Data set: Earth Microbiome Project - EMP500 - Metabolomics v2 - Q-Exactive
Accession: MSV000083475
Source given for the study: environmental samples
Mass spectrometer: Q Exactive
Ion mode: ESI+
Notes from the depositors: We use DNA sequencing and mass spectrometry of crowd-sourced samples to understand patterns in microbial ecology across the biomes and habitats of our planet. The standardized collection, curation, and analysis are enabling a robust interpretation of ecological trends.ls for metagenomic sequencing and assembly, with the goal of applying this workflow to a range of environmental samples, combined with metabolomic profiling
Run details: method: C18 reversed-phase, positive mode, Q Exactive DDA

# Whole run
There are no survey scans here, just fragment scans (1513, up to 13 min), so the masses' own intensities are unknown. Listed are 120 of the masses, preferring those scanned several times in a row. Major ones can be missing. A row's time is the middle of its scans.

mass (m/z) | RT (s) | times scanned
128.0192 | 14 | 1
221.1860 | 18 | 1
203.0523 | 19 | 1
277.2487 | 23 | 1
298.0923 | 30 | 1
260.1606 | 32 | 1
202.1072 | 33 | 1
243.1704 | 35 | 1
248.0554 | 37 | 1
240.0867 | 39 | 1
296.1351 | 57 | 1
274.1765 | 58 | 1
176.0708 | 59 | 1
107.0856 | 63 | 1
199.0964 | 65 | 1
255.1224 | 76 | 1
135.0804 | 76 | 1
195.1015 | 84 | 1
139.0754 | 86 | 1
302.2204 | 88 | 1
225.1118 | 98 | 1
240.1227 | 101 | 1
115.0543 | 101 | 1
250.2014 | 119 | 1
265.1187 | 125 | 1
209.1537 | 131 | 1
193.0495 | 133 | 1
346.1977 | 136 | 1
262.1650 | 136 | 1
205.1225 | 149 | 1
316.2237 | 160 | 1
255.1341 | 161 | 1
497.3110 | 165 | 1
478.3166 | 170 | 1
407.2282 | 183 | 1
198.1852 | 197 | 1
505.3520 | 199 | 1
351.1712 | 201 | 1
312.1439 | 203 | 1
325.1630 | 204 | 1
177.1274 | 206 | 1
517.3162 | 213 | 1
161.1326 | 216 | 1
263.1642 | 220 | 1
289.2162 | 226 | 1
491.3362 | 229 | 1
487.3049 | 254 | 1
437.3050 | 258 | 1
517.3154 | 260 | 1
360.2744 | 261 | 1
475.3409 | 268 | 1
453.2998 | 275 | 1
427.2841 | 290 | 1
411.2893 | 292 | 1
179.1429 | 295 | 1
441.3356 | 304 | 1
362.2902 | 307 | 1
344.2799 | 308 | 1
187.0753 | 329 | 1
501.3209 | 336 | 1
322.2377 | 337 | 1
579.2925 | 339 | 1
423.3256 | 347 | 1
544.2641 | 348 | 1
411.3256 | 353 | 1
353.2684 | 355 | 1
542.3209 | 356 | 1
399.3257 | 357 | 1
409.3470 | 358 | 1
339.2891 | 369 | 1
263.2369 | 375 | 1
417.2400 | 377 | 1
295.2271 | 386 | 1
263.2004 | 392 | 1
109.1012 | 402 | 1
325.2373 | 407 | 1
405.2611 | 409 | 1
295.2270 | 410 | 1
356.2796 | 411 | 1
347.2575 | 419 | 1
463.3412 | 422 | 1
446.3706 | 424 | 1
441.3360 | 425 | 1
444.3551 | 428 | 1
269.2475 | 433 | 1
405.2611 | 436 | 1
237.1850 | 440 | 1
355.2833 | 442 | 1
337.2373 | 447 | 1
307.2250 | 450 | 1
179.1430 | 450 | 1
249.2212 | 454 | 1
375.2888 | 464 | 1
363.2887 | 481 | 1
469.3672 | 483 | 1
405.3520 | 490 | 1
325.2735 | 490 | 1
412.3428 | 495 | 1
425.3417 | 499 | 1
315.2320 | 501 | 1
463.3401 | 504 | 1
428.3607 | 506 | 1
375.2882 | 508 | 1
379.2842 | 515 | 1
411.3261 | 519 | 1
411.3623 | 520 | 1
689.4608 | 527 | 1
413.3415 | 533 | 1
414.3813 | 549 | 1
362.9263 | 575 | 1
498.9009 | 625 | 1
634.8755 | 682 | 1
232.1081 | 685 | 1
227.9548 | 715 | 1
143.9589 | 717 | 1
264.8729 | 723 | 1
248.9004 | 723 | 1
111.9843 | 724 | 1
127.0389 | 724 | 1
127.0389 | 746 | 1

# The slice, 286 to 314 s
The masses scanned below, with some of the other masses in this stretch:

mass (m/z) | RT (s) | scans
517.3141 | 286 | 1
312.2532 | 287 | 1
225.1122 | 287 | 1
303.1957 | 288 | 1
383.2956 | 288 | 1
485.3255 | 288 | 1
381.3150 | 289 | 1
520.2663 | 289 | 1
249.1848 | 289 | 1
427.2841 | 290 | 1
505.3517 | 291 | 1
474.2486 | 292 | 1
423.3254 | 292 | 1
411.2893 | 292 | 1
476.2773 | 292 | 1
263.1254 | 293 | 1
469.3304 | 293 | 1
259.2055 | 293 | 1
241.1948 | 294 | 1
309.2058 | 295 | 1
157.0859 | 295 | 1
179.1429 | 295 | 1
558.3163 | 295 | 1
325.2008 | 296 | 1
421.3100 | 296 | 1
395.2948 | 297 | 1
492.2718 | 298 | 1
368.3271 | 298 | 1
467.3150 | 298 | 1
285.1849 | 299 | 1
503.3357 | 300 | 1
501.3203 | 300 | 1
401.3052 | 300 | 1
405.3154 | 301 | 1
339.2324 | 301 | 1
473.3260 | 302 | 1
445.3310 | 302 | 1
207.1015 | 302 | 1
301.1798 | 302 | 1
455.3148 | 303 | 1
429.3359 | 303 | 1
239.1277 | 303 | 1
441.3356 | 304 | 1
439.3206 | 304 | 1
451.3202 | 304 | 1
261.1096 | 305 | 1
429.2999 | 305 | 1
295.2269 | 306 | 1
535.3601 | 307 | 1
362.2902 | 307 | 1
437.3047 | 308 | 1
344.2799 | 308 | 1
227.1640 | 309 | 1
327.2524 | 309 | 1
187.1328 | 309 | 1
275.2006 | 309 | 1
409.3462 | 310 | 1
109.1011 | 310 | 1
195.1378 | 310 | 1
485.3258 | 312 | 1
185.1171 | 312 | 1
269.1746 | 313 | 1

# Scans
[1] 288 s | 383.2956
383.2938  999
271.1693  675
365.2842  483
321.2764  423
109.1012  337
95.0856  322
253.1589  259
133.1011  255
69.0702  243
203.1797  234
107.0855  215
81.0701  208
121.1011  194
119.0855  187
The ion is C26H39O2+. A better scan would help confirm this. (p = 0.91).
Peaks: 69.0702 C5H9+; 81.0701 C6H9+; 95.0856 C7H11+; 107.0855 C8H11+; 109.1012 C8H13+; 119.0855 C9H11+; 203.1797 C15H23+; 253.1589 C18H21O+; 271.1693 C18H23O2+; 365.2842 C26H37O+ (H2O lost); 383.2938 C26H39O2+ (precursor)
Ranked candidates: CC(=O)CCCC(C)C1CCC2C3=CC=C4CC(O)CC(O)C4(C)C3CCC21C as [M+H-H2O]+, p=0.09; CC(C=CC(C)C1CC(O)C2=C3CC(O)C4CC(O)CCC4(C)C3CCC21C)CO as [M+H-2H2O]+, p=0.03; other, p=0.88

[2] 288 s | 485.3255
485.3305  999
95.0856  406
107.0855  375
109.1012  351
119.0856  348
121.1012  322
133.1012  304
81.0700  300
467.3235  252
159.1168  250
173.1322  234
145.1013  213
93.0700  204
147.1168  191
Candidate ion formulas, none certain: C30H45O5+, score 0.77. Under C30H45O5+: assigned product ions: 173.1322 C13H17+, 119.0856 C9H11+, 109.1012 C8H13+, 107.0855 C8H11+, 95.0856 C7H11+, 93.0700 C7H9+, 81.0700 C6H9+.

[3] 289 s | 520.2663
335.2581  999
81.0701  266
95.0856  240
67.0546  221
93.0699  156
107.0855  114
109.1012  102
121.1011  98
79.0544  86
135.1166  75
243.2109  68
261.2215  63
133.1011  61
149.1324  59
The ion is C24H43NO9P+. (p = 0.99).
Peaks: 67.0546 C5H7+; 79.0544 C6H7+; 81.0701 C6H9+; 93.0699 C7H9+; 95.0856 C7H11+; 107.0855 C8H11+; 109.1012 C8H13+; 149.1324 C11H17+; 243.2109 C18H27+; 261.2215 C18H29O+; 335.2581 C21H35O3+

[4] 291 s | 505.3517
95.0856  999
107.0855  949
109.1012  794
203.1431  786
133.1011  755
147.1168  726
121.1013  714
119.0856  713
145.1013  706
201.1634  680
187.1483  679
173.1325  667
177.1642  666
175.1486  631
Ion C30H49O6+, likely [M+H]+ of C30H48O6; structure open. (p = 0.78).
Peaks: 95.0856 C7H11+; 107.0855 C8H11+; 109.1012 C8H13+; 119.0856 C9H11+; 173.1325 C13H17+; 175.1486 C13H19+; 177.1642 C13H21+; 187.1483 C14H19+; 201.1634 C15H21+; 203.1431 C14H19O+

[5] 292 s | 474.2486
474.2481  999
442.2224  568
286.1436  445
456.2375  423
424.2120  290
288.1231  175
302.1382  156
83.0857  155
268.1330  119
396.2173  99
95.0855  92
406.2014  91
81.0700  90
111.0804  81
The ion is C26H36NO7+. (p = 0.99).
Peaks: 81.0700 C6H9+; 83.0857 C6H11+; 95.0855 C7H11+; 111.0804 C7H11O+; 268.1330 C17H18NO2+; 286.1436 C17H20NO3+; 288.1231 C16H18NO4+; 302.1382 C17H20NO4+; 396.2173 C24H30NO4+ (C2H6O3 lost); 406.2014 C25H28NO4+; 424.2120 C25H30NO5+; 442.2224 C25H32NO6+ (CH4O lost); 456.2375 C26H34NO6+ (H2O lost); 474.2481 C26H36NO7+ (precursor)

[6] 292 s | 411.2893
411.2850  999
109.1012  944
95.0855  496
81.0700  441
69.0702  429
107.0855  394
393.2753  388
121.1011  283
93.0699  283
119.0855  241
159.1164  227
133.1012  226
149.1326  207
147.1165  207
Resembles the [M+H-H2O]+ spectrum of enoxolone (CC1(C(=O)O)CCC2(C)CCC3(C)C(=CC(=O)C4C5(C)CCC(O)C(C)(C)C5CCC43C)C2C1, m/z 453.3363); the precursor differs by -C3H6. That gives C27H39O3+. The link is tentative.
Peaks: 69.0702 C5H9+; 81.0700 C6H9+; 93.0699 C7H9+; 95.0855 C7H11+; 107.0855 C8H11+; 109.1012 C8H13+; 119.0855 C9H11+; 149.1326 C11H17+; 411.2850 C27H39O3+ (precursor)

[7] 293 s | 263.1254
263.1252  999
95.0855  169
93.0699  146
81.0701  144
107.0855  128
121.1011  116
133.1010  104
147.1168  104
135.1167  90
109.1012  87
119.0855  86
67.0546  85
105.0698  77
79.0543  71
Ion C13H20NaO4+, likely [M+Na]+ of C13H20O4; structure open. (p = 0.89).
Peaks: 67.0546 C5H7+; 79.0543 C6H7+; 81.0701 C6H9+; 93.0699 C7H9+; 95.0855 C7H11+; 105.0698 C8H9+; 107.0855 C8H11+; 109.1012 C8H13+; 119.0855 C9H11+; 263.1252 C13H20NaO4+ (precursor)

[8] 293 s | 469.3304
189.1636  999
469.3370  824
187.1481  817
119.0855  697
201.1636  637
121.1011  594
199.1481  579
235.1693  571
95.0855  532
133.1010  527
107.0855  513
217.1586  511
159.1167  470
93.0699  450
[M+H]+ of C30H44O4; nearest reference CC1(C(=O)O)CCC2(C)CCC3(C)C(=C2C1)CC(=O)C1C2(C)CCC(=O)C(C)(C)C2CCC13C, or a close isomer.
Peaks: 93.0699 C7H9+; 95.0855 C7H11+; 107.0855 C8H11+; 119.0855 C9H11+; 187.1481 C14H19+; 189.1636 C14H21+; 199.1481 C15H19+; 217.1586 C15H21O+

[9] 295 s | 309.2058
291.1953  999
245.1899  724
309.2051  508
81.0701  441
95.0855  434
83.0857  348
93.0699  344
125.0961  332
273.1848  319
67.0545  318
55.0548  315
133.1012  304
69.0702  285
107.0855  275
Tentatively the lipid FA 18:4;O2 (C18H28O4, [M+H]+). (p = 0.56).
Peaks: 55.0548 C4H7+; 67.0545 C5H7+; 69.0702 C5H9+; 81.0701 C6H9+; 83.0857 C6H11+; 93.0699 C7H9+; 95.0855 C7H11+; 107.0855 C8H11+; 125.0961 C8H13O+; 245.1899 C17H25O+ (CH2O2 + H2O lost); 273.1848 C18H25O2+ (2 H2O lost); 291.1953 C18H27O3+ (H2O lost); 309.2051 C18H29O4+ (precursor)

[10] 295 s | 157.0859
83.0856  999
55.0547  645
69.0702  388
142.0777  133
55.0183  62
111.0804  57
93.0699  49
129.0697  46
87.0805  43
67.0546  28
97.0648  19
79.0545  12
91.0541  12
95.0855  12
The ion is C8H13O3+. (p = 1.00).
Peaks: 55.0183 C3H3O+; 55.0547 C4H7+; 69.0702 C5H9+ (C3H4O3 lost); 83.0856 C6H11+ (C2H2O3 lost); 87.0805 C5H11O+ (C3H2O2 lost); 93.0699 C7H9+ (CH2O2 + H2O lost); 111.0804 C7H11O+ (CH2O2 lost)

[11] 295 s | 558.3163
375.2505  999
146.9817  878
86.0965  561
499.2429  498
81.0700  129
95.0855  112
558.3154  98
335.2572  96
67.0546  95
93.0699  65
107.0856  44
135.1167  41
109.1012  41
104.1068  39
Ion C26H50NNaO8P+, likely [M+Na]+ of C26H50NO8P; structure open. (p = 0.95). Class: Glycerophospholipids.
Peaks: 67.0546 C5H7+; 81.0700 C6H9+; 86.0965 C5H12N+; 93.0699 C7H9+; 95.0855 C7H11+; 107.0856 C8H11+; 109.1012 C8H13+; 146.9817 C2H5NaO4P+; 335.2572 C21H35O3+; 375.2505 C21H36NaO4+; 499.2429 C23H41NaO8P+ (C3H9N lost); 558.3154 C26H50NNaO8P+ (precursor)

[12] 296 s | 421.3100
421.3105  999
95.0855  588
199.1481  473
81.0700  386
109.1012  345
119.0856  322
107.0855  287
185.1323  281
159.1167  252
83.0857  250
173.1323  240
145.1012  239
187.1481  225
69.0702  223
The ion is C29H41O2+. (p = 1.00).
Peaks: 69.0702 C5H9+; 81.0700 C6H9+; 83.0857 C6H11+; 95.0855 C7H11+; 107.0855 C8H11+; 109.1012 C8H13+; 119.0856 C9H11+; 173.1323 C13H17+; 185.1323 C14H17+; 187.1481 C14H19+; 199.1481 C15H19+; 421.3105 C29H41O2+ (precursor)

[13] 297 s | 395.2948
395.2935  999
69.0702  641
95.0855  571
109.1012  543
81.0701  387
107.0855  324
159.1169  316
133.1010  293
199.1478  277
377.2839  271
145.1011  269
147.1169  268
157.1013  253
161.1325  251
The ion is C27H39O2+. (p = 1.00). Class: Steroids and steroid derivatives.
Peaks: 69.0702 C5H9+; 81.0701 C6H9+; 95.0855 C7H11+; 107.0855 C8H11+; 109.1012 C8H13+; 157.1013 C12H13+; 199.1478 C15H19+; 377.2839 C27H37O+ (H2O lost); 395.2935 C27H39O2+ (precursor)

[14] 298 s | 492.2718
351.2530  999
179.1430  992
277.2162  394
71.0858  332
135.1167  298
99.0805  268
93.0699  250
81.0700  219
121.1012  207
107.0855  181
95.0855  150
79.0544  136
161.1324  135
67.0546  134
Ion formula probably C23H43NO8P+. (p = 0.78). Class: Glycerophospholipids.
Peaks: 67.0546 C5H7+; 71.0858 C5H11+; 79.0544 C6H7+; 81.0700 C6H9+; 93.0699 C7H9+; 95.0855 C7H11+; 99.0805 C6H11O+; 107.0855 C8H11+; 179.1430 C12H19O+; 277.2162 C18H29O2+; 351.2530 C21H35O4+

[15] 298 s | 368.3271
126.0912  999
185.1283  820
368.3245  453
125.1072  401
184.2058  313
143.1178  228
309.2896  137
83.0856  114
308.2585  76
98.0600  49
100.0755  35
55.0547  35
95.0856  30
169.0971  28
Ion C21H42N3O2+, likely [M+H]+ of C21H41N3O2; structure open. (p = 0.81).
Peaks: 83.0856 C6H11+; 98.0600 C5H8NO+; 125.1072 C7H13N2+; 126.0912 C7H12NO+; 143.1178 C7H15N2O+; 184.2058 C12H26N+; 185.1283 C9H17N2O2+; 308.2585 C19H34NO2+ (C2H8N2 lost); 309.2896 C19H37N2O+ (C2H5NO lost); 368.3245 C21H42N3O2+ (precursor)

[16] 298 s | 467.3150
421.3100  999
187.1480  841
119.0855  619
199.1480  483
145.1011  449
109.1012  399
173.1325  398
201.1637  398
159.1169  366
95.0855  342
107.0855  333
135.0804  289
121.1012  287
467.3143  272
The ion is C30H43O4+. (p = 1.00).
Peaks: 95.0855 C7H11+; 107.0855 C8H11+; 109.1012 C8H13+; 119.0855 C9H11+; 135.0804 C9H11O+; 173.1325 C13H17+; 187.1480 C14H19+; 199.1480 C15H19+; 201.1637 C15H21+; 421.3100 C29H41O2+ (CH2O2 lost); 467.3143 C30H43O4+ (precursor)

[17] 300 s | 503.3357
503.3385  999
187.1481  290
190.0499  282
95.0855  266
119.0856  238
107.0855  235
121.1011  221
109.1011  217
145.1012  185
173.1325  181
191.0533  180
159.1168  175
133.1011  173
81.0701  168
Ion C30H47O6+, likely [M+H]+ of C30H46O6; structure open. (p = 0.81).
Peaks: 81.0701 C6H9+; 95.0855 C7H11+; 107.0855 C8H11+; 109.1011 C8H13+; 119.0856 C9H11+; 173.1325 C13H17+; 187.1481 C14H19+; 503.3385 C30H47O6+ (precursor)

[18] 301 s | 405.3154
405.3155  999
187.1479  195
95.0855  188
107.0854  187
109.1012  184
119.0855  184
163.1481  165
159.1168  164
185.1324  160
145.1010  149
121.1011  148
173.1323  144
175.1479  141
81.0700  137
Ion formula probably C29H41O+. (p = 0.89).
Peaks: 81.0700 C6H9+; 95.0855 C7H11+; 107.0854 C8H11+; 109.1012 C8H13+; 119.0855 C9H11+; 163.1481 C12H19+; 173.1323 C13H17+; 175.1479 C13H19+; 185.1324 C14H17+; 187.1479 C14H19+; 405.3155 C29H41O+ (precursor)

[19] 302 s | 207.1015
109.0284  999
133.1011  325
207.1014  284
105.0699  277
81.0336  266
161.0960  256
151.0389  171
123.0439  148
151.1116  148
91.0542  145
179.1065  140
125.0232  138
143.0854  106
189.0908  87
The ion is C12H15O3+. (p = 1.00).
Peaks: 81.0336 C5H5O+; 91.0542 C7H7+; 105.0699 C8H9+; 109.0284 C6H5O2+ (C6H10O lost); 123.0439 C7H7O2+ (C5H8O lost); 125.0232 C6H5O3+ (C6H10 lost); 143.0854 C11H11+ (CH2O2 + H2O lost); 151.0389 C8H7O3+ (C4H8 lost); 151.1116 C10H15O+ (C2O2 lost); 161.0960 C11H13O+ (CH2O2 lost); 179.1065 C11H15O2+ (CO lost); 189.0908 C12H13O2+ (H2O lost); 207.1014 C12H15O3+ (precursor)

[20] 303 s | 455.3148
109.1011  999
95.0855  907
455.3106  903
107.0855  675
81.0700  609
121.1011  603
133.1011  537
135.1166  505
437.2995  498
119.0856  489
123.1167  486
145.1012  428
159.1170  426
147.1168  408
Candidate ion formulas, none certain: C29H43O4+, score 0.58. Under C29H43O4+: peaks explained: 119.0856 C9H11+, 109.1011 C8H13+, 107.0855 C8H11+, 95.0855 C7H11+, 81.0700 C6H9+.

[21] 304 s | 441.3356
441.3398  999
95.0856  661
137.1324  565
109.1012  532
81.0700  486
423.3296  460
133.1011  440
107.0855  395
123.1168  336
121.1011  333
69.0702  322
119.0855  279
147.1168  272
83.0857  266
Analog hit: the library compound | CC(=CCCC(C)C1CCC2(C)C3=CCC4C(C)(C)C(=O)CCC4(C)C3CCC12C)C(=O)O | [M+H]+ | delta -14.0157 | -CH2. Ion C29H45O3+, neutral C29H44O3. Probably one CH2 fewer (demethylated form or lower homolog); the site is not known. The link is tentative.
Peaks: 69.0702 C5H9+; 81.0700 C6H9+; 83.0857 C6H11+; 95.0856 C7H11+; 107.0855 C8H11+; 109.1012 C8H13+; 119.0855 C9H11+; 137.1324 C10H17+; 441.3398 C29H45O3+ (precursor)

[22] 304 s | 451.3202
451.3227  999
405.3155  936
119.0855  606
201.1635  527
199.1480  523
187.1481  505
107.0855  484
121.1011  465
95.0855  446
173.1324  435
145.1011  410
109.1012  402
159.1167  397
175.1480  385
Level 3: C30H42O3 | [M+H]+ | Dysolenticin B or isomer | CC(C)=CC1C=C(C2CCC3(C)C4=CCC5C(C)(C)C(=O)CCC5(C)C4CCC23C)C(=O)O1. Belongs to Lipids and lipid-like molecules > Prenol lipids.
Peaks: 107.0855 C8H11+; 119.0855 C9H11+; 173.1324 C13H17+; 175.1480 C13H19+; 187.1481 C14H19+; 199.1480 C15H19+; 201.1635 C15H21+; 405.3155 C29H41O+ (CH2O2 lost); 451.3227 C30H43O3+ (precursor)

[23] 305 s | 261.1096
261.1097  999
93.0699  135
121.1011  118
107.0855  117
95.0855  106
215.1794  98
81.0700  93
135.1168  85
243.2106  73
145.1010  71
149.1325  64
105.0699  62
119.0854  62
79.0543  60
Ion C13H18NaO4+, likely [M+Na]+ of C13H18O4; structure open. (p = 0.75).
Peaks: 79.0543 C6H7+; 81.0700 C6H9+; 93.0699 C7H9+; 95.0855 C7H11+; 105.0699 C8H9+; 107.0855 C8H11+; 119.0854 C9H11+; 149.1325 C11H17+; 261.1097 C13H18NaO4+ (precursor)

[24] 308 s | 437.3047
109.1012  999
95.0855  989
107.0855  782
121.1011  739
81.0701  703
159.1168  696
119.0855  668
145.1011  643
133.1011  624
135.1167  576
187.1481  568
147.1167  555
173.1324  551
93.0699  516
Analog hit: enoxolone | CC1(C(=O)O)CCC2(C)CCC3(C)C(=CC(=O)C4C5(C)CCC(O)C(C)(C)C5CCC43C)C2C1 | [M+H-H2O]+ | delta -16.0313 | -CH4. Ion formula C29H41O3+. The link is tentative.
Peaks: 81.0701 C6H9+; 93.0699 C7H9+; 95.0855 C7H11+; 107.0855 C8H11+; 109.1012 C8H13+; 119.0855 C9H11+; 173.1324 C13H17+; 187.1481 C14H19+

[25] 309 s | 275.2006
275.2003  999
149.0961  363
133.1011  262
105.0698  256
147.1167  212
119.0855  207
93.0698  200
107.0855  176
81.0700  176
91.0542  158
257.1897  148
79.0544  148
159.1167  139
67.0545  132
The ion is C18H27O2+. (p = 1.00).
Peaks: 67.0545 C5H7+; 79.0544 C6H7+; 81.0700 C6H9+; 91.0542 C7H7+; 93.0698 C7H9+; 105.0698 C8H9+; 107.0855 C8H11+; 119.0855 C9H11+; 149.0961 C10H13O+; 257.1897 C18H25O+ (H2O lost); 275.2003 C18H27O2+ (precursor)

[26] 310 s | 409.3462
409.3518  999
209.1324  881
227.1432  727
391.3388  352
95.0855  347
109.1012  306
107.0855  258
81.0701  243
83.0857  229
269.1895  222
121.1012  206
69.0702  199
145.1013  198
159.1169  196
By mass alone: 109.1012 C8H13+, 107.0855 C8H11+, 95.0855 C7H11+, 83.0857 C6H11+, 81.0701 C6H9+, 69.0702 C5H9+.

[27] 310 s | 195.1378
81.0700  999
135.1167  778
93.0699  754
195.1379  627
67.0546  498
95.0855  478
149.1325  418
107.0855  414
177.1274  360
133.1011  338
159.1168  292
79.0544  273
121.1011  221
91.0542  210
The ion is C12H19O2+. (p = 1.00).
Peaks: 67.0546 C5H7+; 79.0544 C6H7+; 81.0700 C6H9+; 91.0542 C7H7+; 93.0699 C7H9+; 95.0855 C7H11+; 107.0855 C8H11+ (C4H8O2 lost); 149.1325 C11H17+ (CH2O2 lost); 177.1274 C12H17O+ (H2O lost); 195.1379 C12H19O2+ (precursor)

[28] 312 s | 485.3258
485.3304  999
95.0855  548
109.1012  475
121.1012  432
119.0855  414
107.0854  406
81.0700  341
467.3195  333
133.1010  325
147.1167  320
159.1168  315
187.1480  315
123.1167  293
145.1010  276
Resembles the [M+H-H2O]+ spectrum of enoxolone (CC1(C(=O)O)CCC2(C)CCC3(C)C(=CC(=O)C4C5(C)CCC(O)C(C)(C)C5CCC43C)C2C1, m/z 453.3363); the precursor differs by +O2. Ion formula C30H45O5+. Most simply two more oxygens, position undetermined. The link is tentative.
Peaks: 81.0700 C6H9+; 95.0855 C7H11+; 107.0854 C8H11+; 109.1012 C8H13+; 119.0855 C9H11+; 187.1480 C14H19+; 485.3304 C30H45O5+ (precursor)

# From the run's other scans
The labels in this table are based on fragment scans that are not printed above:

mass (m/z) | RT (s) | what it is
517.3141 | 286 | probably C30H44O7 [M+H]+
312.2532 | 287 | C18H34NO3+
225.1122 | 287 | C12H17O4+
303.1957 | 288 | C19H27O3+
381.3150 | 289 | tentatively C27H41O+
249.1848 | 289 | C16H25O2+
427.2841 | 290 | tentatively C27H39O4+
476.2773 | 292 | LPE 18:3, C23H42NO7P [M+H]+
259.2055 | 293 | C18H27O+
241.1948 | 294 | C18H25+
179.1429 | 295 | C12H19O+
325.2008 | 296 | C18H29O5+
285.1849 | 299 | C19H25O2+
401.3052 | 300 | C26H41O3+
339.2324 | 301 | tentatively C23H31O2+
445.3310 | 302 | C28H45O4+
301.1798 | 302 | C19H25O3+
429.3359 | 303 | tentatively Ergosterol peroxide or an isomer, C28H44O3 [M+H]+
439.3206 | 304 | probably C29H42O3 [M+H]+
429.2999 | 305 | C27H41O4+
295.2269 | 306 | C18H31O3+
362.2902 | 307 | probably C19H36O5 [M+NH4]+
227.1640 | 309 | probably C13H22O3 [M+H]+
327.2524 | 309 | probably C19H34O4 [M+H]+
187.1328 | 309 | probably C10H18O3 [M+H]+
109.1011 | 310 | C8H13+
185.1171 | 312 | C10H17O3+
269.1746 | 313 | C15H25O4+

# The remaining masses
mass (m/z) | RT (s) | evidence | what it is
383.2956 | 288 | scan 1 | probably C26H39O2+
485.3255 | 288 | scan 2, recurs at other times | no label (perhaps background, or a peak's tail)
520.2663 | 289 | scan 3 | C24H43NO9P+
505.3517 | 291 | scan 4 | probably C30H48O6 [M+H]+
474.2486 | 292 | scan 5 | C26H36NO7+
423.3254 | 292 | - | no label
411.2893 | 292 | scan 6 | C27H39O3+
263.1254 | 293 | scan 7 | probably C13H20O4 [M+Na]+
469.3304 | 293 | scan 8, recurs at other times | tentatively CC1(C(=O)O)CCC2(C)CCC3(C)C(=C2C1)CC(=O)C1C2(C)CCC(=O)C(C)(C)C2CCC13C or an isomer, C30H44O4 [M+H]+ (perhaps background, or a peak's tail)
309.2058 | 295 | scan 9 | tentatively FA 18:4;O2, C18H28O4 [M+H]+
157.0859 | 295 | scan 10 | C8H13O3+
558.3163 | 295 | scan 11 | probably C26H50NO8P [M+Na]+
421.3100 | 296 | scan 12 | C29H41O2+
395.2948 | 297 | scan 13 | C27H39O2+
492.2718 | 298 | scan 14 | tentatively C23H43NO8P+
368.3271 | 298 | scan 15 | probably C21H41N3O2 [M+H]+
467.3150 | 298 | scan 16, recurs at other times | C30H43O4+ (perhaps background, or a peak's tail)
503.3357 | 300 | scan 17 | probably C30H46O6 [M+H]+
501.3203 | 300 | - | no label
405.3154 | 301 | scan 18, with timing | probably [M+H-2H2O]+ of the molecule that gives 441.3356 (C29H44O3)
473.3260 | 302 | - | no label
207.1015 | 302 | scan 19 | C12H15O3+
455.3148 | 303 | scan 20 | no label
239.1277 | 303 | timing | probably [M+H]+ of the molecule that gives 261.1096 (C13H18O4)
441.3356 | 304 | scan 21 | probably C29H44O3 [M+H]+
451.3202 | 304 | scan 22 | tentatively Dysolenticin B or an isomer, C30H42O3 [M+H]+
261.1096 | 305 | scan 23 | probably C13H18O4 [M+Na]+
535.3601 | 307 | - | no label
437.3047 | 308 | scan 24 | C29H41O3+
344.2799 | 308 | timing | probably [M+NH4]+ of the molecule that gives 327.2524 (C19H34O4)
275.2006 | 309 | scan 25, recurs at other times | C18H27O2+ (perhaps background, or a peak's tail)
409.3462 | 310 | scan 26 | no label
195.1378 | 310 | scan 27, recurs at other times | C12H19O2+ (perhaps background, or a peak's tail)
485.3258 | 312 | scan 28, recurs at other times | C30H45O5+ (perhaps background, or a peak's tail)

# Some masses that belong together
- At 304 s, 2 masses probably come from one molecule, C29H44O3: 441.3356 [M+H]+ and 405.3154 [M+H-2H2O]+.
- At 305 s, 2 masses probably come from one molecule, C13H18O4: 261.1096 [M+Na]+ and 239.1277 [M+H]+.
- At 309 s, 2 masses probably come from one molecule, C19H34O4: 327.2524 [M+H]+ and 344.2799 [M+NH4]+.